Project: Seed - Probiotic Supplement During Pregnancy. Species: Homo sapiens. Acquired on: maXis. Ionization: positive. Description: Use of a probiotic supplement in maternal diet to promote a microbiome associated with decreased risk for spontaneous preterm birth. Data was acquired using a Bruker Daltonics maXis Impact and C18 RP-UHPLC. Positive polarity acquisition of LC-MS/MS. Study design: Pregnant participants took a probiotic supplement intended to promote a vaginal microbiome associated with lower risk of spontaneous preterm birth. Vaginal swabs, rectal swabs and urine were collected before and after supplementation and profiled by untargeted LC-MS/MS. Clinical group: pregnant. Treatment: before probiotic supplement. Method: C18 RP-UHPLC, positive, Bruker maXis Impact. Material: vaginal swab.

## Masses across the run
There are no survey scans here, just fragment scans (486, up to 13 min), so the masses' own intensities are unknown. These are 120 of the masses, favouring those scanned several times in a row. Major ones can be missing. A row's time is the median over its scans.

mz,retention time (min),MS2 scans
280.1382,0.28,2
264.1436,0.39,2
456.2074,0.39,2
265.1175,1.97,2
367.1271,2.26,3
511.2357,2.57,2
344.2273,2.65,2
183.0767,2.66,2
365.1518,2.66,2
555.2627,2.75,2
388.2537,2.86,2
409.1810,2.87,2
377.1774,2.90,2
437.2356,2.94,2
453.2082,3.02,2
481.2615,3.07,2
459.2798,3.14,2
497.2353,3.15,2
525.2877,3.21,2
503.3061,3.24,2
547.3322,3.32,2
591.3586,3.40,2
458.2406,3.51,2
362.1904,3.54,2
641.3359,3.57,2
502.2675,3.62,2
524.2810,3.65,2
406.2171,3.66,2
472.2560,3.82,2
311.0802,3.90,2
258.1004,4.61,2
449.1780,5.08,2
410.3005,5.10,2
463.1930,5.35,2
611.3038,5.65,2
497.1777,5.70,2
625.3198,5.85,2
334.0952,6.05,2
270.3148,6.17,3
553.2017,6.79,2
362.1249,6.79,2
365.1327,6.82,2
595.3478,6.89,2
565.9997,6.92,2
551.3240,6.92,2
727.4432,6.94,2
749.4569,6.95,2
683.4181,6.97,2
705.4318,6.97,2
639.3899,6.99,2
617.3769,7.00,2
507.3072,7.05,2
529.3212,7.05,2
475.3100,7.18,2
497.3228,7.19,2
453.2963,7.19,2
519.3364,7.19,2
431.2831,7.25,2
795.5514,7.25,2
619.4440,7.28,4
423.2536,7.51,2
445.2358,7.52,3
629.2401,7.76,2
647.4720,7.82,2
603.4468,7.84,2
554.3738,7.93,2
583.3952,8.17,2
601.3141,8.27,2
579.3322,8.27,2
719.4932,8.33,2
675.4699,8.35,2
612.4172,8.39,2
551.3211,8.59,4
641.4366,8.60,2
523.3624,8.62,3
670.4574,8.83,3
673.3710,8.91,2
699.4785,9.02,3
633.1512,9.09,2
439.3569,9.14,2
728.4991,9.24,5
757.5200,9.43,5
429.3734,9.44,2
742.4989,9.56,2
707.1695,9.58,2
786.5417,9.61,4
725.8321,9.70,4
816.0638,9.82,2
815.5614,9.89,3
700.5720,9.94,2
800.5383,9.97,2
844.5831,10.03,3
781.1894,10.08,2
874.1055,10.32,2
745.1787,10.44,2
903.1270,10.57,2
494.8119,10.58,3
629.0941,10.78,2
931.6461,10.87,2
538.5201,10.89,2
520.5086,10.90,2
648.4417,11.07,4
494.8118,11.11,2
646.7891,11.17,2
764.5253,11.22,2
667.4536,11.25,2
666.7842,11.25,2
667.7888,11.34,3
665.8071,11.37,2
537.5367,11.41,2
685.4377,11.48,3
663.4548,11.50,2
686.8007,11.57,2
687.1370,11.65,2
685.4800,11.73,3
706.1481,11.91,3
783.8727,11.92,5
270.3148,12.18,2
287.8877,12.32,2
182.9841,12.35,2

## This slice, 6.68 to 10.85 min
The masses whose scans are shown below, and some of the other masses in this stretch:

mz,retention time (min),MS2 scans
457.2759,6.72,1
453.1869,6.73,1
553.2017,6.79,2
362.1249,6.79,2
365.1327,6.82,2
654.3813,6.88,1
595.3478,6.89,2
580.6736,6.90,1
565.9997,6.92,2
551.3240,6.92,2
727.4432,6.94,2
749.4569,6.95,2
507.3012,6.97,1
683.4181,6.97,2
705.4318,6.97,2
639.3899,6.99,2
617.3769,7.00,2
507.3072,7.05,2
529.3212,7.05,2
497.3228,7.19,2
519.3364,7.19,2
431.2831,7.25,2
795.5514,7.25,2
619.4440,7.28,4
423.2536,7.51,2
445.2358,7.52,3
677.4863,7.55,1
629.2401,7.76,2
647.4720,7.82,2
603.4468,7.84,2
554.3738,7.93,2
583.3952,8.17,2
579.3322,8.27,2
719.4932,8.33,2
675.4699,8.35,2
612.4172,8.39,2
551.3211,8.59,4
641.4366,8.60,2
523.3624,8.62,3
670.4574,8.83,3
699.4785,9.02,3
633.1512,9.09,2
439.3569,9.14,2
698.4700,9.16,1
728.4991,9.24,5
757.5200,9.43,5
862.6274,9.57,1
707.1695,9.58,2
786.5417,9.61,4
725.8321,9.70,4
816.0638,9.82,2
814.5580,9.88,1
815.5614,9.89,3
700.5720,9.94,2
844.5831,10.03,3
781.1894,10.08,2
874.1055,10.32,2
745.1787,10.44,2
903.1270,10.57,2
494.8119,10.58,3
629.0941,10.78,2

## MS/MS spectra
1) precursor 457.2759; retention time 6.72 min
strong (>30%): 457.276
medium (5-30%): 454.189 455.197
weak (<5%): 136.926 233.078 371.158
Ion formula probably C22H42NaO8+. A better scan would help confirm this.

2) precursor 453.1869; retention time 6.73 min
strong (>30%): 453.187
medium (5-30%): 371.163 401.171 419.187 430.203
Ion formula probably C24H30NaO7+. A better scan would help confirm this.

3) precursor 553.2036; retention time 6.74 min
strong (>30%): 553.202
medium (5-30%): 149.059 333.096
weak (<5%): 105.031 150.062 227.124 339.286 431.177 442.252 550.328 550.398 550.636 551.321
Ion formula probably C28H34NaO10+.
Peak formulas, by exact mass:
  m/z 105.031 C5H6NaO+
  m/z 149.059 C9H9O2+
  m/z 227.124 C10H20NaO4+
  m/z 333.096 C17H17O7+
  m/z 431.177 C25H28NaO5+
  m/z 553.202 C28H34NaO10+ precursor

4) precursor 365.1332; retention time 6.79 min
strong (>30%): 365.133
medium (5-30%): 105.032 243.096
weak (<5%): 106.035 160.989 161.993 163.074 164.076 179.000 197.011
Tentatively Di(propylene glycol) dibenzoate, CC(COCC(C)OC(=O)c1ccccc1)OC(=O)c1ccccc1 (C20H22O5, [M+Na]+).
Possible structures for C20H22O5 [M+Na]+ (probability):
  Di(propylene glycol) dibenzoate, CC(COCC(C)OC(=O)c1ccccc1)OC(=O)c1ccccc1 0.54
  2-(2-benzoyloxypropoxy)propyl benzoate, CC(COC(=O)c1ccccc1)OCC(C)OC(=O)c1ccccc1 0.16
  2-(1-benzoyloxypropan-2-yloxy)propyl benzoate, CC(COC(=O)c1ccccc1)OC(C)COC(=O)c1ccccc1 0.07
  not listed 0.23
Peak formulas, by exact mass:
  m/z 105.032 C7H5O+
  m/z 163.074 C10H11O2+
  m/z 243.096 C13H16NaO3+
  m/z 365.133 C20H22NaO5+ precursor

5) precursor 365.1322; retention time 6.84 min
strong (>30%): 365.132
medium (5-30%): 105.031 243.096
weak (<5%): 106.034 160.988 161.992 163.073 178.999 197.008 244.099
Tentatively Di(propylene glycol) dibenzoate, CC(COCC(C)OC(=O)c1ccccc1)OC(=O)c1ccccc1 (C20H22O5, [M+Na]+).
Possible structures for C20H22O5 [M+Na]+ (probability):
  Di(propylene glycol) dibenzoate, CC(COCC(C)OC(=O)c1ccccc1)OC(=O)c1ccccc1 0.53
  2-(2-benzoyloxypropoxy)propyl benzoate, CC(COC(=O)c1ccccc1)OCC(C)OC(=O)c1ccccc1 0.16
  2-(1-benzoyloxypropan-2-yloxy)propyl benzoate, CC(COC(=O)c1ccccc1)OC(C)COC(=O)c1ccccc1 0.07
  not listed 0.24
Peak formulas, by exact mass:
  m/z 105.031 C5H6NaO+
  m/z 163.073 C10H11O2+
  m/z 243.096 C13H16NaO3+
  m/z 365.132 C20H22NaO5+ precursor

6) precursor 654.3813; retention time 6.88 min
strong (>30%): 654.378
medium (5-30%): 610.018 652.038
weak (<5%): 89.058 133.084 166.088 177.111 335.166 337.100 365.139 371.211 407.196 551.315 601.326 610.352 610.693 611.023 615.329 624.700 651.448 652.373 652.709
By mass alone: 89.058 C4H9O2+. Commonly read as 89.058 (polyethylene glycol unit), though other structures fit.

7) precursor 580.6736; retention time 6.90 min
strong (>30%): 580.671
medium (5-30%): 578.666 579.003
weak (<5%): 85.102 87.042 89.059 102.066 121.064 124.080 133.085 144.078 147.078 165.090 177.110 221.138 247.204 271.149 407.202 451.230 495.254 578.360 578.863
By mass alone: 89.059 C4H9O2+, 85.102 C6H13+. Commonly read as 89.059 (polyethylene glycol unit), though other structures fit.

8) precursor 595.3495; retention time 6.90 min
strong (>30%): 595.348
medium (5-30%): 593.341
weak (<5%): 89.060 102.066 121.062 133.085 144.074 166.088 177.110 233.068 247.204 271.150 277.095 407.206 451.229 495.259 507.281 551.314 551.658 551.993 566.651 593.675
By mass alone: 133.085 C6H13O3+, 89.060 C4H9O2+. Commonly read as 133.085 (polyethylene glycol unit), though other structures fit.

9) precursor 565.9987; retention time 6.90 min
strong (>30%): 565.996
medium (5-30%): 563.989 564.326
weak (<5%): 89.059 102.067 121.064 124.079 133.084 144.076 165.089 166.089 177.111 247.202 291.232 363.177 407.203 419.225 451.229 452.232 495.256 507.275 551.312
By mass alone: 89.059 C4H9O2+. Commonly read as 89.059 (polyethylene glycol unit), though other structures fit.

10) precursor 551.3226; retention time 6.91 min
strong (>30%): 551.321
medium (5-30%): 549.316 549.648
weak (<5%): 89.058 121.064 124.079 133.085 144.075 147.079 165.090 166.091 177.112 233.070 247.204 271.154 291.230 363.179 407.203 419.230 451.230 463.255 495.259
Losses from the precursor: C4H8 to 495.259. By mass alone: 144.075 C5H10N3O2+, 89.058 C4H9O2+. Commonly read as 89.058 (polyethylene glycol unit), though other structures fit.

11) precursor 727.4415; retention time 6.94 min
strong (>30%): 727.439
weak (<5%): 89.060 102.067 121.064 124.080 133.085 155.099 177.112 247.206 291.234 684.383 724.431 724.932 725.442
By mass alone: 133.085 C6H13O3+, 89.060 C4H9O2+. Commonly read as 133.085 (polyethylene glycol unit), 89.060 (polyethylene glycol unit), though other structures fit.

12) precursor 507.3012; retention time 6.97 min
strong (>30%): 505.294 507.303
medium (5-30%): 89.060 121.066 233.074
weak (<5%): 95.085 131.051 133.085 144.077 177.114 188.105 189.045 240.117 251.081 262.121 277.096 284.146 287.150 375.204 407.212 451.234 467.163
By mass alone: 95.085 C7H11+, 89.060 C4H9O2+.

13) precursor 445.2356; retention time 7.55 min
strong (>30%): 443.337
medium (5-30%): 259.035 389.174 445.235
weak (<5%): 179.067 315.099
Ion formula probably C20H39NaO7P+. A better scan would help confirm this. Some main peaks are unassigned, so the spectrum may be mixed.

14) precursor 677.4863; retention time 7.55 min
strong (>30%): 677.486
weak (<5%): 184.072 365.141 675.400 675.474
Ion formula probably C35H70N2O8P+. A better scan would help confirm this.

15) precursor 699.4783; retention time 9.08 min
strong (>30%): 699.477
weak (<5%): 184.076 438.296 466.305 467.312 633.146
A weak lead: PC 30:4, C38H68NO8P, [M+H]+. What was isolated is the M+1 isotope of that ion.

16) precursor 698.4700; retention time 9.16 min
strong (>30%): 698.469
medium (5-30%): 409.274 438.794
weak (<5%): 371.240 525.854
Ion formula probably C38H69NO8P+. A better scan would help confirm this.

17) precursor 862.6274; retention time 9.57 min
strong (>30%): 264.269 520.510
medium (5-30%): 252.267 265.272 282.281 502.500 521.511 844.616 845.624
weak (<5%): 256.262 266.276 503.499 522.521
Composition C46H88NO13+; not identified further. A better scan would help confirm this.

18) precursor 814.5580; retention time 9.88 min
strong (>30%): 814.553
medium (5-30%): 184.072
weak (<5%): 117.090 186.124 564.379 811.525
Ion formula probably C44H81NO10P+.
Peak formulas, by exact mass:
  m/z 117.090 C6H13O2+
  m/z 184.072 C5H15NO4P+
  m/z 564.379 C32H55NO5P+
  m/z 814.553 C44H81NO10P+ precursor

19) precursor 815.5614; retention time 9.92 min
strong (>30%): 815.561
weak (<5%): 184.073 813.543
Ion formula probably C44H81NO10P+. What was isolated is the M+1 isotope of that ion.

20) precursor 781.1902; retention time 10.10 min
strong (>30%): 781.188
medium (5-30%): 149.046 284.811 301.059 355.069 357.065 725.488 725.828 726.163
Likely siloxane background ion. A better scan would help confirm this.

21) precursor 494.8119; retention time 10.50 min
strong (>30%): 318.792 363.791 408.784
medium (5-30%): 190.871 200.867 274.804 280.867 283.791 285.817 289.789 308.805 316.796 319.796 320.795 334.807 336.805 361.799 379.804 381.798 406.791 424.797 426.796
Likely inorganic or metal-containing ion.

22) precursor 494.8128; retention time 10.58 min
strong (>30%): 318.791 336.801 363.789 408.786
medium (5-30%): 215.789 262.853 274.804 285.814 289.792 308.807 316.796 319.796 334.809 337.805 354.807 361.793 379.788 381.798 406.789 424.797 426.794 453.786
Likely inorganic or metal-containing ion.

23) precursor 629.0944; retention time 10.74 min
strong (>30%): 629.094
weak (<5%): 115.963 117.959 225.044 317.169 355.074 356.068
Likely siloxane background ion. A better scan would help confirm this.

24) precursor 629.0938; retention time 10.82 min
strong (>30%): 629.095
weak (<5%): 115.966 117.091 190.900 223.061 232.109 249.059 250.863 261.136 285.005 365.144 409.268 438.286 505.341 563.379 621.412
Likely siloxane background ion. A better scan would help confirm this.

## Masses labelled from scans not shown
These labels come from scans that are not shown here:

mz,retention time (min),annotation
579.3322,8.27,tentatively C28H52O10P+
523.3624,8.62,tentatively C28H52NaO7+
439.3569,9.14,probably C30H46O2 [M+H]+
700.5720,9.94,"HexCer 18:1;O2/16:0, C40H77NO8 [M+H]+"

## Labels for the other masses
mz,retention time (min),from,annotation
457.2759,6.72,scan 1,tentatively C22H42NaO8+
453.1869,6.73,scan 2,tentatively C24H30NaO7+
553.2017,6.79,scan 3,tentatively C28H34NaO10+
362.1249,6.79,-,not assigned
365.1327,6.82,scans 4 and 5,"tentatively Di(propylene glycol) dibenzoate, C20H22O5 [M+Na]+, usually a lab contaminant"
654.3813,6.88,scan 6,not assigned
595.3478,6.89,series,"likely a PEG-type polymer or detergent, in a series 44.026 Da apart in neutral mass"
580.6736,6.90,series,"likely a PEG-type polymer or detergent, in a series 44.026 Da apart in neutral mass"
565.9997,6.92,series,"likely a PEG-type polymer or detergent, in a series 44.026 Da apart in neutral mass"
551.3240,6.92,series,"likely a PEG-type polymer or detergent, in a series 44.026 Da apart in neutral mass"
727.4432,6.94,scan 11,not assigned
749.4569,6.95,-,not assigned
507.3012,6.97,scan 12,not assigned
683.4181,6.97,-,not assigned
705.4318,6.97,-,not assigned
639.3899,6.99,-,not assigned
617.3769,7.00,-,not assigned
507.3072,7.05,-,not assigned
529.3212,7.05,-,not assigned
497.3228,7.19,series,"likely a PEG-type polymer or detergent, in a series 44.026 Da apart in neutral mass"
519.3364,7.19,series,"likely a PEG-type polymer or detergent, in a series 44.026 Da apart in neutral mass"
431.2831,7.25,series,"likely a PEG-type polymer or detergent, in a series 44.026 Da apart in neutral mass"
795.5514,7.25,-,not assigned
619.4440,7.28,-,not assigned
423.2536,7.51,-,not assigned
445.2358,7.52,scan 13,tentatively C20H39NaO7P+ (the spectrum may be mixed)
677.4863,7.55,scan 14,tentatively C35H70N2O8P+
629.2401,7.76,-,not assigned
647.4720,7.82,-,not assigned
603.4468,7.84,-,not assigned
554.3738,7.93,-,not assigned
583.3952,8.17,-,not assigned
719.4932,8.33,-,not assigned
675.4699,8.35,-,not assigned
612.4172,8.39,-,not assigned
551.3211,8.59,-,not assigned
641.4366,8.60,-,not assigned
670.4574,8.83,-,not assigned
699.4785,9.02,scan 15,perhaps an isotope peak of C38H69NO8P+
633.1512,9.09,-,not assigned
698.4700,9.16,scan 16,tentatively C38H69NO8P+
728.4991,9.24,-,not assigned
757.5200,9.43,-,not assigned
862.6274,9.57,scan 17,probably C46H88NO13+
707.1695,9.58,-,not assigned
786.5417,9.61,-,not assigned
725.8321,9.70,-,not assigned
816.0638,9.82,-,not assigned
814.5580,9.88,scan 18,tentatively C44H81NO10P+
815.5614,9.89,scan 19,perhaps an isotope peak of C44H81NO10P+
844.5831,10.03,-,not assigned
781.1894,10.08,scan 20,probably a siloxane background ion
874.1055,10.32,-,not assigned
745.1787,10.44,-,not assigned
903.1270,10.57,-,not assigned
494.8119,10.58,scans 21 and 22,probably an inorganic or metal-containing ion
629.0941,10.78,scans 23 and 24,probably a siloxane background ion